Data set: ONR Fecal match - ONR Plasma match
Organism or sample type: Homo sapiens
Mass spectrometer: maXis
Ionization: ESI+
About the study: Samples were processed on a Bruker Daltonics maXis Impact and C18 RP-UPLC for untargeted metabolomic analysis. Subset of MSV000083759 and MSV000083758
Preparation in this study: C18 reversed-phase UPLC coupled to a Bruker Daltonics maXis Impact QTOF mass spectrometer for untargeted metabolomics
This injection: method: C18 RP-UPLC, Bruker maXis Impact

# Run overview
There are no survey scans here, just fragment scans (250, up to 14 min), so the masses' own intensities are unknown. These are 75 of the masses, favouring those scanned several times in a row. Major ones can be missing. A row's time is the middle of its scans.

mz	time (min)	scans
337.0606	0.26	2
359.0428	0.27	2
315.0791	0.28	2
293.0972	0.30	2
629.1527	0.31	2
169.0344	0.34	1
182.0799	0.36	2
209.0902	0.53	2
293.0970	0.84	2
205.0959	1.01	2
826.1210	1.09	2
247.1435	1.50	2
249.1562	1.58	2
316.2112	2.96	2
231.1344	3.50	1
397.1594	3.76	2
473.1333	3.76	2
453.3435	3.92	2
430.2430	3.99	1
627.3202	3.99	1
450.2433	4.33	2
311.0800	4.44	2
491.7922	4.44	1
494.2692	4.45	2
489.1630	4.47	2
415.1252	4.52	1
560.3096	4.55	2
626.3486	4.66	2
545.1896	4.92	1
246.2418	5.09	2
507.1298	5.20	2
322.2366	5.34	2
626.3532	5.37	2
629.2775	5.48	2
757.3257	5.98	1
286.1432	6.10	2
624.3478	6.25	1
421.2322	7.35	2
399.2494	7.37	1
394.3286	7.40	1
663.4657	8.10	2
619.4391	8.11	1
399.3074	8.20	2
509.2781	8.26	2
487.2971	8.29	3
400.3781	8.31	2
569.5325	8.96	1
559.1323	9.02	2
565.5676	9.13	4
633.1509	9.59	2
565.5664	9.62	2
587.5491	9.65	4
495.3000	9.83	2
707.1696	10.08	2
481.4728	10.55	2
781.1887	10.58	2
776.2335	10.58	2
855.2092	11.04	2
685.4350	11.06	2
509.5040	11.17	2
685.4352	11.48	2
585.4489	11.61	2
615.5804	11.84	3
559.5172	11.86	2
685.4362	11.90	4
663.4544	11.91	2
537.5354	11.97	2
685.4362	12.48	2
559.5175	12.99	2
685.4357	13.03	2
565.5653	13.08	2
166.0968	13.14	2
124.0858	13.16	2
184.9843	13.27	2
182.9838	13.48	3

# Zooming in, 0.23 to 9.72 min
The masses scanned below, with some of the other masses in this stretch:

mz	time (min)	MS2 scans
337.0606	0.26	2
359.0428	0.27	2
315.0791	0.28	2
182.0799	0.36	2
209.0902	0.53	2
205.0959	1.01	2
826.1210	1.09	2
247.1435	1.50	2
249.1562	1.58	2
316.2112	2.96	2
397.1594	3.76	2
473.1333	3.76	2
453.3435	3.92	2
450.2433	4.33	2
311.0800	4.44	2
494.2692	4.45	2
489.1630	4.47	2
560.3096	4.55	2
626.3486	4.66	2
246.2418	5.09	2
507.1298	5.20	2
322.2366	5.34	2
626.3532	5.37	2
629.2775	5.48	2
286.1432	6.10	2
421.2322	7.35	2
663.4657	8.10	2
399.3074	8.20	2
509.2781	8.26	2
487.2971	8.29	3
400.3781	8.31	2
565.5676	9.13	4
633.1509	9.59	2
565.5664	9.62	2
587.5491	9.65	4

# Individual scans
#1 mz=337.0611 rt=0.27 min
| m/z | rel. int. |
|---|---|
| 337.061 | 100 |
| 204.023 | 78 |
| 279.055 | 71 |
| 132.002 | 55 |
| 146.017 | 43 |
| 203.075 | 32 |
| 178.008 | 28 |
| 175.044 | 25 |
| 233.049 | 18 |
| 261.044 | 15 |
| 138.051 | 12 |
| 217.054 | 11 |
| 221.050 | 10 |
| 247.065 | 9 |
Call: Tentative formulas, best first: C9H13N4O10+, score 0.09.

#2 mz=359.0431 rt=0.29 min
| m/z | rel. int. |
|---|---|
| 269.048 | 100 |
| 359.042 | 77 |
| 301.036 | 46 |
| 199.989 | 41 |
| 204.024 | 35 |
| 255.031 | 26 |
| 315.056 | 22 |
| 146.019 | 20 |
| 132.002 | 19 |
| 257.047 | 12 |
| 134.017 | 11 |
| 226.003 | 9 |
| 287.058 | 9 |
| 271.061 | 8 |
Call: Likely Uric acid, O=c1[nH]c(=O)c2[nH]c(O)nc2[nH]1 (C5H4N4O3, [2M+Na]+). Estimated probability 0.74. Class: Imidazopyrimidines. This ion alone may not settle the call.
Annotated peaks: 199.989 = C3H3N3NaO6+; 269.048 = C8H6N8NaO2+; 271.061 = C8H8N8NaO2+; 287.058 = C8H8N8NaO3+; 301.036 = C8H6N8NaO4+; 315.056 = C9H8N8NaO4+; 359.042 = precursor

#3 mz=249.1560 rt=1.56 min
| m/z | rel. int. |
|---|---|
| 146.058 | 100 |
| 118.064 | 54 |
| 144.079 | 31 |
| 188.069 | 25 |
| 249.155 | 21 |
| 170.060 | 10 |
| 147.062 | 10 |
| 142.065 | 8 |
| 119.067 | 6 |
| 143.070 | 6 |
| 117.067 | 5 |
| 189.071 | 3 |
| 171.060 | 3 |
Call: Not annotated.

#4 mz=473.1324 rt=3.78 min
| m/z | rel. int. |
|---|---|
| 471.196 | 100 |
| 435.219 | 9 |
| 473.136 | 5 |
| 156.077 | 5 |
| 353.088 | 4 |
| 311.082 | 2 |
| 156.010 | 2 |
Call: Ion C18H25N4O9S+, likely [M+H]+ of C18H24N4O9S; structure open. Some main peaks are unassigned, so the spectrum may be mixed.

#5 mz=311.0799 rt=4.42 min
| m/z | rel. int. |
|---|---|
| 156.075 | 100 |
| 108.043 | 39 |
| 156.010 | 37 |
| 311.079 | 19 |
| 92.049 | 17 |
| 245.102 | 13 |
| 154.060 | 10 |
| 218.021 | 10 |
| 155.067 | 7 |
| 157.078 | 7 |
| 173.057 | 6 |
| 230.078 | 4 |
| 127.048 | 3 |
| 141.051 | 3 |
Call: Likely Sulfadimethoxine, COc1cc(NS(=O)(=O)c2ccc(N)cc2)nc(OC)n1 (C12H14N4O4S, [M+H]+). Estimated probability 0.79.
Possible structures for C12H14N4O4S [M+H]+ (probability): Sulfadimethoxine, COc1cc(NS(=O)(=O)c2ccc(N)cc2)nc(OC)n1 0.79; sulphamoprine, COc1cc(OC)nc(NS(=O)(=O)c2ccc(N)cc2)n1 0.09; Sulfadoxine, COc1ncnc(NS(=O)(=O)c2ccc(N)cc2)c1OC 0.05; other 0.07
Annotated peaks: 92.049 = C6H6N+; 108.043 = C6H6NO+; 154.060 = C6H8N3O2+; 156.010 = C6H6NO2S+; 156.075 = C6H10N3O2+; 218.021 = C6H8N3O4S+; 245.102 = C12H13N4O2+; 311.079 = precursor

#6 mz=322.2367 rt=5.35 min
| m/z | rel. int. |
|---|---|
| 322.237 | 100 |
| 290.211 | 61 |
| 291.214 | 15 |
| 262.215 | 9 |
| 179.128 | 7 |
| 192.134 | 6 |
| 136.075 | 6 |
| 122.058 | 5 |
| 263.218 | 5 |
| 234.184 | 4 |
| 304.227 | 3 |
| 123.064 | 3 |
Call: Tentatively methyl 12-(5-hydroxy-6-methyl-2-pyridinyl)dodecanoate, COC(=O)CCCCCCCCCCCc1ccc(O)c(C)n1 or a related isomer (C19H31NO3, [M+H]+). Estimated probability 0.51.
Possible structures for C19H31NO3 [M+H]+ (probability): methyl 12-(5-hydroxy-6-methyl-2-pyridinyl)dodecanoate, COC(=O)CCCCCCCCCCCc1ccc(O)c(C)n1 0.27; other 0.73
Annotated peaks: 122.058 = C7H8NO+; 136.075 = C8H10NO+; 234.184 = C15H24NO+; 262.215 = C17H28NO+; 290.211 = C18H28NO2+; 304.227 = C19H30NO2+; 322.237 = precursor

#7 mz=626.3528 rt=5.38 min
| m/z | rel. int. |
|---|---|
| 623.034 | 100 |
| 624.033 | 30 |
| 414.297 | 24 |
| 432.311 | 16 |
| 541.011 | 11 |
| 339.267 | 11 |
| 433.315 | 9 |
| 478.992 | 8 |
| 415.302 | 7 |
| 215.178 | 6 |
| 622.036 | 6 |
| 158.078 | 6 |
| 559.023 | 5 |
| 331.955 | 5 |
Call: Ion C32H52NO11+, likely [M+H]+ of C32H51NO11; structure open. Some main peaks are unassigned, so the spectrum may be mixed.

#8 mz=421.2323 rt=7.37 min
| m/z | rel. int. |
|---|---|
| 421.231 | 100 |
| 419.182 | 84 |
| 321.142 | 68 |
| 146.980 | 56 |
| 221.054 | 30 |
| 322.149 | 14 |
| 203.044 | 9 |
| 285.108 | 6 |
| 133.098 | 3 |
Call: Ion C18H39NaO7P+, likely [M+Na]+ of C18H39O7P; structure open. Estimated probability 0.95.
Possible structures for C18H39O7P [M+Na]+ (probability): Tri(butoxyethyl)phosphate, CCCCOCCOP(=O)(OCCOCCCC)OCCOCCCC 0.16; other 0.84
Annotated peaks: 146.980 = C2H5NaO4P+; 285.108 = C10H22O7P+; 321.142 = C12H27NaO6P+; 421.231 = precursor

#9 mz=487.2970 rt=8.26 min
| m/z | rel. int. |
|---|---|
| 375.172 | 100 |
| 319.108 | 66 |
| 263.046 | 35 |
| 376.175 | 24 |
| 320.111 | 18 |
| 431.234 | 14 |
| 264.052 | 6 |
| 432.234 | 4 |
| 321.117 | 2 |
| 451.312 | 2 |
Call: Tentatively CC(C)(C)c1cc2c(c(C(C)(C)C)c1)OP(=O)(O)Oc1c(cc(C(C)(C)C)cc1C(C)(C)C)C2 (C29H43O4P, [M+H]+). Estimated probability 0.58. Class: Organic phosphoric acids and derivatives.
Possible structures for C29H43O4P [M+H]+ (probability): CC(C)(C)c1cc2c(c(C(C)(C)C)c1)OP(=O)(O)Oc1c(cc(C(C)(C)C)cc1C(C)(C)C)C2 0.58; other 0.42
Annotated peaks: 319.108 = C17H20O4P+; 375.172 = C21H28O4P+; 431.234 = C25H36O4P+

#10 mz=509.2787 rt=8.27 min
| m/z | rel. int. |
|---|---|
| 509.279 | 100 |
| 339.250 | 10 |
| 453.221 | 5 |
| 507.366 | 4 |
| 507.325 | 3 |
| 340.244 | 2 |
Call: Appears at about the same time as scan 9, and the two masses fit one molecule, C29H43O4P, as [M+H]+ there and [M+Na]+ here. That would make the ion C29H43NaO4P+.

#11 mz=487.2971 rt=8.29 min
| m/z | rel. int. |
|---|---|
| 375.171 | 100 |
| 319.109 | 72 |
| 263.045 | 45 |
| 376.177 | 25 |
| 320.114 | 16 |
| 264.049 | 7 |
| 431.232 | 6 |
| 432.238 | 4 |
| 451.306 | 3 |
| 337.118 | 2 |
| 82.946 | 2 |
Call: Tentatively CC(C)(C)c1cc2c(c(C(C)(C)C)c1)OP(=O)(O)Oc1c(cc(C(C)(C)C)cc1C(C)(C)C)C2 (C29H43O4P, [M+H]+). Estimated probability 0.58. Class: Organic phosphoric acids and derivatives.
Possible structures for C29H43O4P [M+H]+ (probability): CC(C)(C)c1cc2c(c(C(C)(C)C)c1)OP(=O)(O)Oc1c(cc(C(C)(C)C)cc1C(C)(C)C)C2 0.58; other 0.42
Annotated peaks: 319.109 = C17H20O4P+; 375.171 = C21H28O4P+; 431.232 = C25H36O4P+

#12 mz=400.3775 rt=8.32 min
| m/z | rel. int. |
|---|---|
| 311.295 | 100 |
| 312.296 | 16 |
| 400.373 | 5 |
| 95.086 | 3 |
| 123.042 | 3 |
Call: Ion C24H50NO3+, likely [M]+ of C24H50NO3; structure open. Estimated probability 0.83.
Possible structures for C24H50NO3 [M]+ (probability): 2-hydroxyethyl-dimethyl-(2-octadecanoyloxyethyl)azanium, CCCCCCCCCCCCCCCCCC(=O)OCC[N+](C)(C)CCO 0.46; other 0.54
Annotated peaks: 311.295 = C20H39O2+; 400.373 = precursor

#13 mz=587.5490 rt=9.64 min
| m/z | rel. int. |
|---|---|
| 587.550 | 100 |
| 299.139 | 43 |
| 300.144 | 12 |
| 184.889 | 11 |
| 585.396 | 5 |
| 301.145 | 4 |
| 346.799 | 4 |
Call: Ion formula C36H72N2NaO2+; adduct and structure open. This ion alone may not settle the call.

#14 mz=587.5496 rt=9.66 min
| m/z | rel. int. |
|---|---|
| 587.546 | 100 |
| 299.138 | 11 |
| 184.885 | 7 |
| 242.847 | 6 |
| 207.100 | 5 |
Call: Ion formula C36H72N2NaO2+; adduct and structure open. This ion alone may not settle the call.

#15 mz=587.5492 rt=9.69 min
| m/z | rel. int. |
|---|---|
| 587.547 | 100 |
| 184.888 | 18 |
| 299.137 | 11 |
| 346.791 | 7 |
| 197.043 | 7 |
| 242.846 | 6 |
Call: Ion formula C36H72N2NaO2+; adduct and structure open. This ion alone may not settle the call.

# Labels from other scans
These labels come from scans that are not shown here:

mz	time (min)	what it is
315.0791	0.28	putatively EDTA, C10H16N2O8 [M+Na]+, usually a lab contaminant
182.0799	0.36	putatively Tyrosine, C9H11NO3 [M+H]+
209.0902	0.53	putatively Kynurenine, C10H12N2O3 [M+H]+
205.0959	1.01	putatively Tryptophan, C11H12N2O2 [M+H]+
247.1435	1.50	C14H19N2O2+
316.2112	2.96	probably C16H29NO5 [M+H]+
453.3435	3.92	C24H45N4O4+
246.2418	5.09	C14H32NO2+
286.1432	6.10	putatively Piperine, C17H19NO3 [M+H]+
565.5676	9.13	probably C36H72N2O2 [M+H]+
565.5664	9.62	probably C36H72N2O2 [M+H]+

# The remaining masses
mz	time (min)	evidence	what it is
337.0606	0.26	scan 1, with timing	probably [M+2Na-H]+ of the molecule that gives 315.0791 (putatively EDTA), usually a lab contaminant
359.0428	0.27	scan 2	likely Uric acid, C5H4N4O3 [2M+Na]+
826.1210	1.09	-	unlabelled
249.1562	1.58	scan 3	unlabelled
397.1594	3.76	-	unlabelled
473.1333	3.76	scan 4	probably C18H24N4O9S [M+H]+ (the spectrum may be mixed)
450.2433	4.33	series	probably an ethoxylated polymer, one of a series with steps of C2H4O
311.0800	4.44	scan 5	likely Sulfadimethoxine, C12H14N4O4S [M+H]+, often an added standard
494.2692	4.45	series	probably an ethoxylated polymer, one of a series with steps of C2H4O
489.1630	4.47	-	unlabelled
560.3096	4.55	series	probably an ethoxylated polymer, one of a series with steps of C2H4O
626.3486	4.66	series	probably an ethoxylated polymer, one of a series with steps of C2H4O
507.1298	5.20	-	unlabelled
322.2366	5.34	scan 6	tentatively methyl 12-(5-hydroxy-6-methyl-2-pyridinyl)dodecanoate or an isomer, C19H31NO3 [M+H]+
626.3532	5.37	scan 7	probably C32H51NO11 [M+H]+ (the spectrum may be mixed)
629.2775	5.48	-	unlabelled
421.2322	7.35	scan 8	probably C18H39O7P [M+Na]+
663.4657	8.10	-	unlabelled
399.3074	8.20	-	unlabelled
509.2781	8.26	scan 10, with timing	probably [M+Na]+ of the molecule that gives 487.2971 (C29H43O4P), usually a lab contaminant
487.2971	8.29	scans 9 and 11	tentatively CC(C)(C)c1cc2c(c(C(C)(C)C)c1)OP(=O)(O)Oc1c(cc(C(C)(C)C)cc1C(C)(C)C)C2, C29H43O4P [M+H]+, usually a lab contaminant
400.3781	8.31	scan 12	probably C24H50NO3 [M]+
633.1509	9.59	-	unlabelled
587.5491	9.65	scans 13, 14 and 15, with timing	probably [M+Na]+ of the molecule that gives 565.5664 (C36H72N2O2)

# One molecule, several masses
- At 0.28 min, 2 masses probably come from one molecule, putatively EDTA (C10H16N2O8), usually a lab contaminant: 315.0791 [M+Na]+ and 337.0606 [M+2Na-H]+.
- At 8.29 min, 2 masses probably come from one molecule, tentatively CC(C)(C)c1cc2c(c(C(C)(C)C)c1)OP(=O)(O)Oc1c(cc(C(C)(C)C)cc1C(C)(C)C)C2 (C29H43O4P), usually a lab contaminant: 487.2971 [M+H]+ and 509.2781 [M+Na]+.
- At 9.62 min, 2 masses probably come from one molecule, C36H72N2O2: 565.5664 [M+H]+ and 587.5491 [M+Na]+.